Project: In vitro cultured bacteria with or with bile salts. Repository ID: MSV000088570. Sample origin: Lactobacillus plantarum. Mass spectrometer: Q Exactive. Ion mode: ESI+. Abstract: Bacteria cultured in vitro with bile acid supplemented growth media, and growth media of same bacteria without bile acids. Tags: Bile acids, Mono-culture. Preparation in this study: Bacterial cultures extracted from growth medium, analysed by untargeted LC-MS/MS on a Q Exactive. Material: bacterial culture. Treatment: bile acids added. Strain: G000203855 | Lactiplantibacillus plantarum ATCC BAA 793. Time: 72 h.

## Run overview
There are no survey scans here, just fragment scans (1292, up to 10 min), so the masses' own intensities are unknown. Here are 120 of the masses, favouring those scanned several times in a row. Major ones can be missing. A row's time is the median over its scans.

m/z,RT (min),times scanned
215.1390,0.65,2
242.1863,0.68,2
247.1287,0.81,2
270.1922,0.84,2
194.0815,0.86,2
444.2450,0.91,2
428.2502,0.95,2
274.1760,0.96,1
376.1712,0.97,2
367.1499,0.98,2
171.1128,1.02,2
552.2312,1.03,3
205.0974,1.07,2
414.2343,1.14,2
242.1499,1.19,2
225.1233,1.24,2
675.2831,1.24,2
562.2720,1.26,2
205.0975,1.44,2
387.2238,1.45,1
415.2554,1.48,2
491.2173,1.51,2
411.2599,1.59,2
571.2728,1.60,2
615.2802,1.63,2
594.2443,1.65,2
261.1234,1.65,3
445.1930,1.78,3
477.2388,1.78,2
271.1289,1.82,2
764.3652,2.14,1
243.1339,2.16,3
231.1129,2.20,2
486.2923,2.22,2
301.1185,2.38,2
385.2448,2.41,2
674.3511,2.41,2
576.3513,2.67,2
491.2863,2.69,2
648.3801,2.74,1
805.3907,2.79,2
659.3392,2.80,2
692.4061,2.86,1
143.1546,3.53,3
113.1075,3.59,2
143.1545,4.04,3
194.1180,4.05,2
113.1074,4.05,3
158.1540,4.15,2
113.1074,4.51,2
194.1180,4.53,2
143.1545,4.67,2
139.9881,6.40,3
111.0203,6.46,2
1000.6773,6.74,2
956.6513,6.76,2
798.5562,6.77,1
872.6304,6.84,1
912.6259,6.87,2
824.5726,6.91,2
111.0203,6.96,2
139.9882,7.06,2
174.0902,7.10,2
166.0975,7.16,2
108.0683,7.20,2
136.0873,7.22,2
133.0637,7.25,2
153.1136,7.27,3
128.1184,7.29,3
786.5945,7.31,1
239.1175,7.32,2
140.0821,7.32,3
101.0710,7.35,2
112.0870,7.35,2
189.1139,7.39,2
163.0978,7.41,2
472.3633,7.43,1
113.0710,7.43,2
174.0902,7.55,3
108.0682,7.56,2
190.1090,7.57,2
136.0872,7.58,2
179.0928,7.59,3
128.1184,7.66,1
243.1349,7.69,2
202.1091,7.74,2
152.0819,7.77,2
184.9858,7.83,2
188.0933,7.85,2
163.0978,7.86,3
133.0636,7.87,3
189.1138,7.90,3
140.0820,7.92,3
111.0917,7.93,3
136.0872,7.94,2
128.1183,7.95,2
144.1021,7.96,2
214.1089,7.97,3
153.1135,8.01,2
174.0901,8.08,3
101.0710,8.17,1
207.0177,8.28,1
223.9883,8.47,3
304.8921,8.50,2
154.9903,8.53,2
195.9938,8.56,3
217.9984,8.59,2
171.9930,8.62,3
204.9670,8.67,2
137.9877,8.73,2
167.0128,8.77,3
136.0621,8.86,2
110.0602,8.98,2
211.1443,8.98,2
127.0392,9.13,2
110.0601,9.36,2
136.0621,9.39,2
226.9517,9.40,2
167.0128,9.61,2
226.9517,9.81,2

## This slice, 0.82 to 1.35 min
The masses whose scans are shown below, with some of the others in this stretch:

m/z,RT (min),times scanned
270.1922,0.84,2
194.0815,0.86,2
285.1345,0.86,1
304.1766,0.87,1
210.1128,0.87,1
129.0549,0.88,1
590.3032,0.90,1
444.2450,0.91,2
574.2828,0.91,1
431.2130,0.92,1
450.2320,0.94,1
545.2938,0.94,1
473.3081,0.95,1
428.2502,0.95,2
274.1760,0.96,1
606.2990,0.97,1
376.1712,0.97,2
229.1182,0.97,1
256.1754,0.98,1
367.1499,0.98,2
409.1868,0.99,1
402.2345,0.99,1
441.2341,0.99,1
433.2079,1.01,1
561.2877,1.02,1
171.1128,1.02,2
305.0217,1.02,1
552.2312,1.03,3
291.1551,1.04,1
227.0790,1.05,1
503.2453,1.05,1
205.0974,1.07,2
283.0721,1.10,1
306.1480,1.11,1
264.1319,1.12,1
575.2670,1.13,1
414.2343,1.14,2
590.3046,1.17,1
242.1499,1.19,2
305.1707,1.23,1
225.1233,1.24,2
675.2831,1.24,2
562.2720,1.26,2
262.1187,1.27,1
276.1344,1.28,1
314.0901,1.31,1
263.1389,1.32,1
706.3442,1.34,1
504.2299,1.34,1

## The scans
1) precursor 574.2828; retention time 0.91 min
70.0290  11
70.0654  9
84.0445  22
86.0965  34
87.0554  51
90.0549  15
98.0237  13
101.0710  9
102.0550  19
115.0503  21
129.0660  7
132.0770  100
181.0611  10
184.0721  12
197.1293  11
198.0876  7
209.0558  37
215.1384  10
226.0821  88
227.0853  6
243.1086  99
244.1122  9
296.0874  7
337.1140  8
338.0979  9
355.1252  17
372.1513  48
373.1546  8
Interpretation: C23H40N7O10+; most likely C23H39N7O10 as [M+H]+. No structure assigned. Confidence 0.99.
Peak formulas, by exact mass: 70.0290: C3H4NO+ | 70.0654: C4H8N+ | 84.0445: C4H6NO+ | 86.0965: C5H12N+ | 87.0554: C3H7N2O+ | 90.0549: C3H8NO2+ | 98.0237: C4H4NO2+ | 101.0710: C4H9N2O+ | 102.0550: C4H8NO2+ | 115.0503: C4H7N2O2+ | 129.0660: C5H9N2O2+ | 132.0770: C4H10N3O2+ | 181.0611: C8H9N2O3+ | 197.1293: C10H17N2O2+ | 198.0876: C8H12N3O3+ | 209.0558: C9H9N2O4+ | 215.1384: C10H19N2O3+ | 226.0821: C9H12N3O4+ | 296.0874: C12H14N3O6+ | 338.0979: C14H16N3O7+ | 355.1252: C14H19N4O7+ | 372.1513: C14H22N5O7+

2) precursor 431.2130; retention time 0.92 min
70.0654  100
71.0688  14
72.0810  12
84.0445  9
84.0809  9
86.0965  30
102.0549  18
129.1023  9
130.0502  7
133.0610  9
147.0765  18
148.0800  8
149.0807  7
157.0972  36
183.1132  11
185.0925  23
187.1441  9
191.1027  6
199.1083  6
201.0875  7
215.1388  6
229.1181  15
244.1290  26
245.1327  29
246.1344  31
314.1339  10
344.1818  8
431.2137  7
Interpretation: C18H31N4O8+; most likely C18H30N4O8 as [M+H]+. No structure assigned. Confidence 0.99.
Peak formulas, by exact mass: 70.0654: C4H8N+ | 72.0810: C4H10N+ | 84.0445: C4H6NO+ | 84.0809: C5H10N+ | 86.0965: C5H12N+ | 102.0549: C4H8NO2+ | 129.1023: C6H13N2O+ | 130.0502: C5H8NO3+ | 133.0610: C4H9N2O3+ | 147.0765: C5H11N2O3+ | 149.0807: C6H13O4+ | 157.0972: C7H13N2O2+ | 183.1132: C9H15N2O2+ | 185.0925: C8H13N2O3+ | 187.1441: C9H19N2O2+ | 191.1027: C7H15N2O4+ | 199.1083: C9H15N2O3+ | 201.0875: C8H13N2O4+ | 215.1388: C10H19N2O3+ | 229.1181: C10H17N2O4+ | 244.1290: C10H18N3O4+ | 246.1344: C11H20NO5+ | 314.1339: C13H20N3O6+ | 344.1818: C15H26N3O6+ loss of C3H5NO2 | 431.2137: C18H31N4O8+ (precursor)

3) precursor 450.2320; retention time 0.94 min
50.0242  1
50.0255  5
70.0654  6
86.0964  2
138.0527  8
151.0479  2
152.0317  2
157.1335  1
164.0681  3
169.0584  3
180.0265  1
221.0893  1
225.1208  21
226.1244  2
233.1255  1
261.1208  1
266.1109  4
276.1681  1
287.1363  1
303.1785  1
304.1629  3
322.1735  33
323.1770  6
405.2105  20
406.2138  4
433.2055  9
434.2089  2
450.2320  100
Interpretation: C19H33N5NaO6+; most likely C19H33N5O6 as [M+Na]+. No structure assigned. Confidence 0.97. Likely class: Polypeptides.
Ranked candidates for C19H33N5O6 [M+Na]+: CC(C)CC(NC(=O)C(C)N)C(=O)N1CCCC1C(=O)NC(CCC(N)=O)C(=O)O (in silico) 0.14 | CCC(C)C(NC(=O)C(C)N)C(=O)N1CCCC1C(=O)NC(CCC(N)=O)C(=O)O (in silico) 0.05 | none of these 0.81
Peak formulas, by exact mass: 70.0654: C4H8N+ | 86.0964: C5H12N+ | 138.0527: C5H9NNaO2+ | 151.0479: C5H8N2NaO2+ | 152.0317: C5H7NNaO3+ | 164.0681: C7H11NNaO2+ | 169.0584: C5H10N2NaO3+ | 225.1208: C9H18N2NaO3+ | 266.1109: C10H17N3NaO4+ | 276.1681: C13H23N3NaO2+ | 304.1629: C14H23N3NaO3+ | 322.1735: C14H25N3NaO4+ | 405.2105: C18H30N4NaO5+ loss of CH3NO | 433.2055: C19H30N4NaO6+ loss of NH3 | 450.2320: C19H33N5NaO6+ (precursor)

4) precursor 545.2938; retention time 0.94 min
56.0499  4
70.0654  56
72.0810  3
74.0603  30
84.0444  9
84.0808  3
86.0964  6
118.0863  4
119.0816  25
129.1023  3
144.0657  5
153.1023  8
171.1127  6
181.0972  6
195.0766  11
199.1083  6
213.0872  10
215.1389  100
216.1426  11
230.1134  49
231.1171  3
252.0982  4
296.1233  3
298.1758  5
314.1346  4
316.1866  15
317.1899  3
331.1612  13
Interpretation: C23H41N6O9+; most likely C23H40N6O9 as [M+H]+. No structure assigned. Confidence 0.96. Likely class: Polypeptides.
Peak formulas, by exact mass: 70.0654: C4H8N+ | 74.0603: C3H8NO+ | 84.0444: C4H6NO+ | 86.0964: C5H12N+ | 118.0863: C5H12NO2+ | 119.0816: C4H11N2O2+ | 144.0657: C6H10NO3+ | 153.1023: C8H13N2O+ | 171.1127: C8H15N2O2+ | 181.0972: C9H13N2O2+ | 195.0766: C9H11N2O3+ | 199.1083: C9H15N2O3+ | 213.0872: C9H13N2O4+ | 215.1389: C10H19N2O3+ | 230.1134: C9H16N3O4+ | 298.1758: C14H24N3O4+ | 314.1346: C13H20N3O6+ | 316.1866: C14H26N3O5+ | 331.1612: C13H23N4O6+

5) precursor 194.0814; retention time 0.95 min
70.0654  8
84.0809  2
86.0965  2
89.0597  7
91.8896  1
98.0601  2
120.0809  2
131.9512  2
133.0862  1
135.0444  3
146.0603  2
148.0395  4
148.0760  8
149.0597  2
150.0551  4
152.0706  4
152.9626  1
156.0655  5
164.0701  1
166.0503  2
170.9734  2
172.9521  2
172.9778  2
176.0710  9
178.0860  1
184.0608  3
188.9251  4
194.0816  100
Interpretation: Best ion formula, uncertain: C10H12NO3+. Confidence 0.63.
Peak formulas, by exact mass: 70.0654: C4H8N+ | 89.0597: C4H9O2+ | 98.0601: C5H8NO+ loss of C5H4O2 | 120.0809: C8H10N+ loss of C2H2O3 | 135.0444: C8H7O2+ loss of C2H5NO | 146.0603: C9H8NO+ loss of CH4O2 | 148.0395: C8H6NO2+ loss of C2H6O | 148.0760: C9H10NO+ loss of CH2O2 | 149.0597: C9H9O2+ loss of CH3NO | 150.0551: C8H8NO2+ loss of C2H4O | 152.0706: C8H10NO2+ loss of C2H2O | 156.0655: C7H10NO3+ loss of C3H2 | 164.0701: C9H10NO2+ loss of CH2O | 166.0503: C8H8NO3+ loss of C2H4 | 176.0710: C10H10NO2+ loss of H2O | 194.0816: C10H12NO3+ (precursor)

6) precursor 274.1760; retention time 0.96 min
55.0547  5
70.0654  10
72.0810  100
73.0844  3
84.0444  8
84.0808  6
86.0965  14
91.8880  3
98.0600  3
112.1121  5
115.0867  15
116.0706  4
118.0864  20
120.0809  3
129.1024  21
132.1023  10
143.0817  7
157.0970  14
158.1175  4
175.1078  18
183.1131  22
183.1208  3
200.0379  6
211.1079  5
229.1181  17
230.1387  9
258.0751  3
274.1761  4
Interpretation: C12H24N3O4+; most likely C12H23N3O4 as [M+H]+. No structure assigned. Confidence 0.96.
Ranked candidates for C12H23N3O4 [M+H]+: Val-Gly-Val, CC(C)C(N)C(=O)NCC(=O)NC(C(=O)O)C(C)C 0.08 | Gly-Val-Val, CC(C)C(NC(=O)C(NC(=O)CN)C(C)C)C(=O)O 0.05 | none of these 0.87
Peak formulas, by exact mass: 55.0547: C4H7+ | 70.0654: C4H8N+ | 72.0810: C4H10N+ | 84.0444: C4H6NO+ | 84.0808: C5H10N+ | 86.0965: C5H12N+ | 112.1121: C7H14N+ | 115.0867: C5H11N2O+ | 118.0864: C5H12NO2+ | 129.1024: C6H13N2O+ | 132.1023: C6H14NO2+ | 143.0817: C6H11N2O2+ | 157.0970: C7H13N2O2+ | 158.1175: C8H16NO2+ | 175.1078: C7H15N2O3+ loss of C5H9NO | 183.1131: C9H15N2O2+ loss of C3H9NO2 | 211.1079: C10H15N2O3+ | 229.1181: C10H17N2O4+ loss of C2H7N | 230.1387: C11H20NO4+ loss of CH4N2 | 274.1761: C12H24N3O4+ (precursor)

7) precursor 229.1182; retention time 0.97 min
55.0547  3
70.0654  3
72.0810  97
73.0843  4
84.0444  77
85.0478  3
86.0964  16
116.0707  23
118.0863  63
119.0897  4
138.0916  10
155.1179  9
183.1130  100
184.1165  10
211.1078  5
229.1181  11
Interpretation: Composition C10H17N2O4+; not identified further. Confidence 1.00. Likely class: Carboxylic acids and derivatives.
Peak formulas, by exact mass: 72.0810: C4H10N+ | 84.0444: C4H6NO+ | 86.0964: C5H12N+ | 116.0707: C5H10NO2+ | 118.0863: C5H12NO2+ | 138.0916: C8H12NO+ loss of C2H5NO3 | 155.1179: C8H15N2O+ loss of C2H2O3 | 183.1130: C9H15N2O2+ loss of CH2O2 | 211.1078: C10H15N2O3+ loss of H2O | 229.1181: C10H17N2O4+ (precursor)

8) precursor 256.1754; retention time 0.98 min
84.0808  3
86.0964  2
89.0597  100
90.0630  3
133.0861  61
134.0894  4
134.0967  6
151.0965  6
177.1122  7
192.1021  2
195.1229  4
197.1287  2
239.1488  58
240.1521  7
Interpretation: pentaethylene glycol, OCCOCCOCCOCCOCCO; C10H22O6, [M+NH4]+. No standard was run. Confidence 0.90. Likely class: Organooxygen compounds.
Ranked candidates for C10H22O6 [M+NH4]+: pentaethylene glycol, OCCOCCOCCOCCOCCO 0.90 | none of these 0.10
Peak formulas, by exact mass: 89.0597: C4H9O2+ | 133.0861: C6H13O3+ | 151.0965: C6H15O4+ | 177.1122: C8H17O4+ | 239.1488: C10H23O6+ loss of NH3

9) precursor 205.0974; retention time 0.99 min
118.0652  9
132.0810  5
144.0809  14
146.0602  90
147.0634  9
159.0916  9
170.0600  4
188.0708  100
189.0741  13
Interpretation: Putatively Tryptophan (C11H12N2O2, [M+H]+): NC(Cc1c[nH]c2ccccc12)C(=O)O The spectrum does not separate it from O=C(O)CNCc1c[nH]c2ccccc12.
Peak formulas, by exact mass: 118.0652: C8H8N+ loss of C3H5NO2 | 132.0810: C9H10N+ loss of C2H3NO2 | 144.0809: C10H10N+ loss of CH3NO2 | 146.0602: C9H8NO+ loss of C2H5NO | 159.0916: C10H11N2+ loss of CH2O2 | 170.0600: C11H8NO+ loss of H2O + NH3 | 188.0708: C11H10NO2+ loss of NH3

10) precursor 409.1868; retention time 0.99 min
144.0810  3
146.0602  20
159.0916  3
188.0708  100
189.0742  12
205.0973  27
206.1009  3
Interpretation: Composition C22H25N4O4+; not identified further. Confidence 0.99. Likely class: Indoles and derivatives.
Peak formulas, by exact mass: 146.0602: C9H8NO+ | 188.0708: C11H10NO2+ | 205.0973: C11H13N2O2+

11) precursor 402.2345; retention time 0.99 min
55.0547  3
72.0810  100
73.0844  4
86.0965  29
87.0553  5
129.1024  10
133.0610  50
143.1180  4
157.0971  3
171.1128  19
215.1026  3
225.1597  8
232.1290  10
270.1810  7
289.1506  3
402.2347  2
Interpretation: C17H32N5O6+; most likely C17H31N5O6 as [M+H]+. No structure assigned. Confidence 1.00. Likely class: Polypeptides.
Ranked candidates for C17H31N5O6 [M+H]+: CCC(C)C(N)C(=O)NCC(=O)NC(C(=O)NC(CC(N)=O)C(=O)O)C(C)C (in silico) 0.10 | CC(C)CC(N)C(=O)NCC(=O)NC(C(=O)NC(CC(N)=O)C(=O)O)C(C)C (in silico) 0.06 | none of these 0.84
Peak formulas, by exact mass: 72.0810: C4H10N+ | 86.0965: C5H12N+ | 87.0553: C3H7N2O+ | 129.1024: C6H13N2O+ | 133.0610: C4H9N2O3+ | 171.1128: C8H15N2O2+ | 225.1597: C12H21N2O2+ | 232.1290: C9H18N3O4+ | 270.1810: C13H24N3O3+ | 402.2347: C17H32N5O6+ (precursor)

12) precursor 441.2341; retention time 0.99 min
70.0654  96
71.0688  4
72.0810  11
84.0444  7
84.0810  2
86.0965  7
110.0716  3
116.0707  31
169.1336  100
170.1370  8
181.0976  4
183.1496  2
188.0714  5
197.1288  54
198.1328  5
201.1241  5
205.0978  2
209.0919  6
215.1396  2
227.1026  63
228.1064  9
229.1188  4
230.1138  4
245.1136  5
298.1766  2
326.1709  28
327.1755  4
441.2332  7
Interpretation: C20H33N4O7+; most likely C20H32N4O7 as [M+H]+. No structure assigned. Confidence 0.97.
Ranked candidates for C20H32N4O7 [M+H]+: CC(C)C(NC(=O)C1CCCN1)C(=O)NC(CCC(=O)O)C(=O)N1CCCC1C(=O)O (in silico) 0.22 | none of these 0.78
Peak formulas, by exact mass: 70.0654: C4H8N+ | 72.0810: C4H10N+ | 84.0444: C4H6NO+ | 86.0965: C5H12N+ | 116.0707: C5H10NO2+ | 169.1336: C9H17N2O+ | 181.0976: C9H13N2O2+ | 188.0714: C11H10NO2+ | 197.1288: C10H17N2O2+ | 201.1241: C9H17N2O3+ | 209.0919: C10H13N2O3+ | 227.1026: C10H15N2O4+ | 230.1138: C9H16N3O4+ | 245.1136: C10H17N2O5+ | 326.1709: C15H24N3O5+ | 441.2332: C20H33N4O7+ (precursor)

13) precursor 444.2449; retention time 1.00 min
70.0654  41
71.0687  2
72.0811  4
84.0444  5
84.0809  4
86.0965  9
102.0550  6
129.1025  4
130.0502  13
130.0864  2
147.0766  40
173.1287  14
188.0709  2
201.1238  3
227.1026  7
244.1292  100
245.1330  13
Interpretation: C19H34N5O7+; most likely C19H33N5O7 as [M+H]+. No structure assigned. Confidence 0.96.
Peak formulas, by exact mass: 70.0654: C4H8N+ | 84.0444: C4H6NO+ | 86.0965: C5H12N+ | 102.0550: C4H8NO2+ | 130.0502: C5H8NO3+ | 147.0766: C5H11N2O3+ | 173.1287: C8H17N2O2+ | 227.1026: C10H15N2O4+ | 244.1292: C10H18N3O4+

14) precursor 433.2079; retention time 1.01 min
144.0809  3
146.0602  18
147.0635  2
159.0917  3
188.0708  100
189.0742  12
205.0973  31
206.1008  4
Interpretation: C21H29N4O6+; most likely C21H28N4O6 as [M+H]+. No structure assigned. Confidence 0.98.
Peak formulas, by exact mass: 146.0602: C9H8NO+ | 188.0708: C11H10NO2+ | 205.0973: C11H13N2O2+

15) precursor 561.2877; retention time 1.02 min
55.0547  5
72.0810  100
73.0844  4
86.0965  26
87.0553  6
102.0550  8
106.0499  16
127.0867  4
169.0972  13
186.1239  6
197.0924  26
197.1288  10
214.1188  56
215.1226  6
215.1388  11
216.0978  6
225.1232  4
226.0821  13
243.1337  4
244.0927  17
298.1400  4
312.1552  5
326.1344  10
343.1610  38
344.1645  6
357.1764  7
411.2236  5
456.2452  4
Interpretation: C23H41N6O10+; most likely C23H40N6O10 as [M+H]+. No structure assigned. Confidence 1.00.
Peak formulas, by exact mass: 55.0547: C4H7+ | 72.0810: C4H10N+ | 86.0965: C5H12N+ | 87.0553: C3H7N2O+ | 102.0550: C4H8NO2+ | 106.0499: C3H8NO3+ | 169.0972: C8H13N2O2+ | 186.1239: C8H16N3O2+ | 197.0924: C9H13N2O3+ | 197.1288: C10H17N2O2+ | 214.1188: C9H16N3O3+ | 215.1388: C10H19N2O3+ | 216.0978: C8H14N3O4+ | 226.0821: C9H12N3O4+ | 243.1337: C11H19N2O4+ | 244.0927: C9H14N3O5+ | 312.1552: C14H22N3O5+ | 326.1344: C14H20N3O6+ | 456.2452: C20H34N5O7+

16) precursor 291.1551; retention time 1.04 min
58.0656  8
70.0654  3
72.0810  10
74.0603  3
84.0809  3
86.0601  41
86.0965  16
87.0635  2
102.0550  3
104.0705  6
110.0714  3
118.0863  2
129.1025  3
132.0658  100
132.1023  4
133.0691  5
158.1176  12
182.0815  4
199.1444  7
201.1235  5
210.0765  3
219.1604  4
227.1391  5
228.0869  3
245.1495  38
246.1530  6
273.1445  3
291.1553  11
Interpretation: C12H23N2O6+; most likely C12H22N2O6 as [M+H]+. No structure assigned. Confidence 0.99. Likely class: Carboxylic acids and derivatives.
Peak formulas, by exact mass: 58.0656: C3H8N+ | 72.0810: C4H10N+ | 86.0601: C4H8NO+ | 86.0965: C5H12N+ | 104.0705: C4H10NO2+ | 132.0658: C5H10NO3+ | 132.1023: C6H14NO2+ | 158.1176: C8H16NO2+ | 182.0815: C9H12NO3+ | 199.1444: C10H19N2O2+ loss of C2H4O4 | 201.1235: C9H17N2O3+ loss of C3H6O3 | 227.1391: C11H19N2O3+ loss of CH2O2 + H2O | 245.1495: C11H21N2O4+ loss of CH2O2 | 291.1553: C12H23N2O6+ (precursor)

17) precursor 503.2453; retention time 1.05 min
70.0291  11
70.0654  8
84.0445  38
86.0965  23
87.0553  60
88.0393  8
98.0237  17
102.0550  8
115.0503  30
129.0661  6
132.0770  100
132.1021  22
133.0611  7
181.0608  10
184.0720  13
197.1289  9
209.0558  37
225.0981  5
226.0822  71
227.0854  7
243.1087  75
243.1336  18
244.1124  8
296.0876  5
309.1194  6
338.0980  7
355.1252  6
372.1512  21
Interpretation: C20H35N6O9+; most likely C20H34N6O9 as [M+H]+. No structure assigned. Confidence 0.99. Likely class: Polypeptides.
Ranked candidates for C20H34N6O9 [M+H]+: CC(C)CC(NC(=O)C(CCC(=O)O)NC(=O)C(CCC(N)=O)NC(=O)C(N)CC(N)=O)C(=O)O (in silico) 0.08 | CCC(C)C(NC(=O)C(CCC(=O)O)NC(=O)C(CCC(N)=O)NC(=O)C(N)CC(N)=O)C(=O)O (in silico) 0.03 | none of these 0.89
Peak formulas, by exact mass: 70.0291: C3H4NO+ | 70.0654: C4H8N+ | 84.0445: C4H6NO+ | 86.0965: C5H12N+ | 87.0553: C3H7N2O+ | 88.0393: C3H6NO2+ | 98.0237: C4H4NO2+ | 102.0550: C4H8NO2+ | 115.0503: C4H7N2O2+ | 129.0661: C5H9N2O2+ | 132.0770: C4H10N3O2+ | 132.1021: C6H14NO2+ | 133.0611: C4H9N2O3+ | 181.0608: C8H9N2O3+ | 197.1289: C10H17N2O2+ | 209.0558: C9H9N2O4+ | 225.0981: C9H13N4O3+ | 226.0822: C9H12N3O4+ | 243.1087: C9H15N4O4+ | 243.1336: C11H19N2O4+ | 296.0876: C12H14N3O6+ | 309.1194: C13H17N4O5+ | 355.1252: C14H19N4O7+ | 372.1512: C14H22N5O7+

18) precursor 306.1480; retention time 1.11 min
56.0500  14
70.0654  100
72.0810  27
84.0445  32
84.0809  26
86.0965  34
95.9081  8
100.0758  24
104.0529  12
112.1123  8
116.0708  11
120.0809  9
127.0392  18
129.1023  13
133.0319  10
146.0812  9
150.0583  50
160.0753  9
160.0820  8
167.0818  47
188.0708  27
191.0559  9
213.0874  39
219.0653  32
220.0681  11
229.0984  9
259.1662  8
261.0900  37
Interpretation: Best ion formula, uncertain: C12H24N3O4S+. Confidence 0.72.
Peak formulas, by exact mass: 56.0500: C3H6N+ | 70.0654: C4H8N+ | 72.0810: C4H10N+ | 84.0445: C4H6NO+ | 84.0809: C5H10N+ | 86.0965: C5H12N+ | 100.0758: C5H10NO+ | 104.0529: C4H10NS+ | 112.1123: C7H14N+ | 116.0708: C5H10NO2+ | 120.0809: C8H10N+ | 127.0392: C6H7O3+ | 129.1023: C6H13N2O+ | 133.0319: C5H9O2S+ | 146.0812: C6H12NO3+ | 150.0583: C5H12NO2S+ | 160.0753: C10H10NO+ | 167.0818: C8H11N2O2+ | 213.0874: C9H13N2O4+ | 259.1662: C12H23N2O4+ loss of HNS | 261.0900: C10H17N2O4S+ loss of C2H7N

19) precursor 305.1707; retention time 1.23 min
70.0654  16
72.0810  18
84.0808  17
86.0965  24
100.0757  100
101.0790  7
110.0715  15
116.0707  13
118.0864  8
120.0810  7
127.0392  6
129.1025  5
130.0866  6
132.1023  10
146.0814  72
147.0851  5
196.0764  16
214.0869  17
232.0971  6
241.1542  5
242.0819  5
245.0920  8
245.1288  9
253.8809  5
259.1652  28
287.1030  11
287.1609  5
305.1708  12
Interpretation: C13H25N2O6+; most likely C13H24N2O6 as [M+H]+. No structure assigned. Confidence 0.95. Likely class: Carboxylic acids and derivatives.
Ranked candidates for C13H24N2O6 [M+H]+: CCC(C)C(NC(=O)C(NC(C)C(=O)O)C(C)O)C(=O)O (in silico) 0.05 | CCC(C)C(NC(=O)C(C)NC(C(=O)O)C(C)O)C(=O)O (in silico) 0.05 | none of these 0.90
Peak formulas, by exact mass: 70.0654: C4H8N+ | 72.0810: C4H10N+ | 84.0808: C5H10N+ | 86.0965: C5H12N+ | 100.0757: C5H10NO+ | 116.0707: C5H10NO2+ | 118.0864: C5H12NO2+ | 120.0810: C8H10N+ | 127.0392: C6H7O3+ | 129.1025: C6H13N2O+ | 130.0866: C6H12NO2+ | 132.1023: C6H14NO2+ | 146.0814: C6H12NO3+ | 241.1542: C12H21N2O3+ loss of CH2O2 + H2O | 259.1652: C12H23N2O4+ loss of CH2O2 | 287.1609: C13H23N2O5+ loss of H2O | 305.1708: C13H25N2O6+ (precursor)

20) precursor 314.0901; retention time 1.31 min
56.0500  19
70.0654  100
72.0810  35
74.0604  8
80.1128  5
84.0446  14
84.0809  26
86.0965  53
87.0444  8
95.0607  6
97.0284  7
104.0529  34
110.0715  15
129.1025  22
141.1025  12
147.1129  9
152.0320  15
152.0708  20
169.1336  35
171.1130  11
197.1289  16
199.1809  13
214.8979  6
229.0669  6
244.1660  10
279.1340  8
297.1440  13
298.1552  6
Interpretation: Composition C14H17KN3O3+; not identified further. Confidence 0.95. Likely class: Carboxylic acids and derivatives. This ion alone may not settle the call.
Peak formulas, by exact mass: 56.0500: C3H6N+ | 70.0654: C4H8N+ | 72.0810: C4H10N+ | 74.0604: C3H8NO+ | 84.0446: C4H6NO+ | 84.0809: C5H10N+ | 86.0965: C5H12N+ | 87.0444: C4H7O2+ | 95.0607: C5H7N2+ | 97.0284: C5H5O2+ | 110.0715: C5H8N3+ | 129.1025: C6H13N2O+ | 141.1025: C7H13N2O+ | 152.0708: C8H10NO2+ | 171.1130: C8H15N2O2+

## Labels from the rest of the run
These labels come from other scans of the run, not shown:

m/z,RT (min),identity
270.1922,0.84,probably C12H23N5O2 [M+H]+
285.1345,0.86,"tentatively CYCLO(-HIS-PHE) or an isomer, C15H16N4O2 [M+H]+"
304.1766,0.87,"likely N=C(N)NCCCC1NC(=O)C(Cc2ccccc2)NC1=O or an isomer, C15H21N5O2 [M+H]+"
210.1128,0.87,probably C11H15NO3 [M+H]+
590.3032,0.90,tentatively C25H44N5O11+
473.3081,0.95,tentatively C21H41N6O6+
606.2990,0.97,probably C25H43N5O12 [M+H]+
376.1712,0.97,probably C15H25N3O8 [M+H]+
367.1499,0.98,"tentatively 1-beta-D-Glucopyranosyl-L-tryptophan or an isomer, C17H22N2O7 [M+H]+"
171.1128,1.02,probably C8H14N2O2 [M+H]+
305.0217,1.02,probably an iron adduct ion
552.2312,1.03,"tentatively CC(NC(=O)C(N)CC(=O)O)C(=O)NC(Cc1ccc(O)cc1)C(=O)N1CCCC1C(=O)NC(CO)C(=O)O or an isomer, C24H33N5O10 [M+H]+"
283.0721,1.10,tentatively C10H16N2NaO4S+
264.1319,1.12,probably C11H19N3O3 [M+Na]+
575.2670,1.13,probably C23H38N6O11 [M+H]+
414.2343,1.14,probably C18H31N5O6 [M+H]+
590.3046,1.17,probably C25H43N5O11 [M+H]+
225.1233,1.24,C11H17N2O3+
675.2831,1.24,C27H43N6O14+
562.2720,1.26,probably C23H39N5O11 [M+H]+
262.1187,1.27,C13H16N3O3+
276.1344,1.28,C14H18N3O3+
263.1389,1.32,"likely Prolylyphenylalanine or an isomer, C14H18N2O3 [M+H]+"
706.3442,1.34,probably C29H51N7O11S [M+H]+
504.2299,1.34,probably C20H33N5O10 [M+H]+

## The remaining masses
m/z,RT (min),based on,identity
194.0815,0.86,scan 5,tentatively C10H12NO3+
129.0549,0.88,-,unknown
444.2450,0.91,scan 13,probably C19H33N5O7 [M+H]+
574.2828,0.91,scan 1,probably C23H39N7O10 [M+H]+
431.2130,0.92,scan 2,probably C18H30N4O8 [M+H]+
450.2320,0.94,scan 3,probably C19H33N5O6 [M+Na]+
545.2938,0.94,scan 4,probably C23H40N6O9 [M+H]+
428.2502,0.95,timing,probably [M+H]+ of the molecule that gives 450.2320 (C19H33N5O6)
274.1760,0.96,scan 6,probably C12H23N3O4 [M+H]+
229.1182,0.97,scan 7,C10H17N2O4+
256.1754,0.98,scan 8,"pentaethylene glycol, C10H22O6 [M+NH4]+, usually a lab contaminant"
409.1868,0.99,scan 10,C22H25N4O4+
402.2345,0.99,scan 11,probably C17H31N5O6 [M+H]+
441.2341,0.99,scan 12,probably C20H32N4O7 [M+H]+
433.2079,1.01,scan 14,probably C21H28N4O6 [M+H]+
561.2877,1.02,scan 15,probably C23H40N6O10 [M+H]+
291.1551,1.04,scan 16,probably C12H22N2O6 [M+H]+
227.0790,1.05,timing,probably [M+Na]+ of the molecule that gives 205.0974 (putatively Tryptophan or an isomer)
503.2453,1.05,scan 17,probably C20H34N6O9 [M+H]+
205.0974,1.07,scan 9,"putatively Tryptophan or an isomer, C11H12N2O2 [M+H]+"
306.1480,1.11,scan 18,tentatively C12H24N3O4S+
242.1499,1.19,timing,probably [M+H]+ of the molecule that gives 264.1319 (C11H19N3O3)
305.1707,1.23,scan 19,probably C13H24N2O6 [M+H]+
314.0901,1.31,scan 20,probably C14H17KN3O3+

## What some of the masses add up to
- At 0.94 min, 2 masses probably come from one molecule, C19H33N5O6: 450.2320 [M+Na]+ and 428.2502 [M+H]+.
- At 1.07 min, 2 masses probably come from one molecule, putatively Tryptophan or an isomer (C11H12N2O2): 205.0974 [M+H]+ and 227.0790 [M+Na]+.
- At 1.12 min, 2 masses probably come from one molecule, C11H19N3O3: 264.1319 [M+Na]+ and 242.1499 [M+H]+.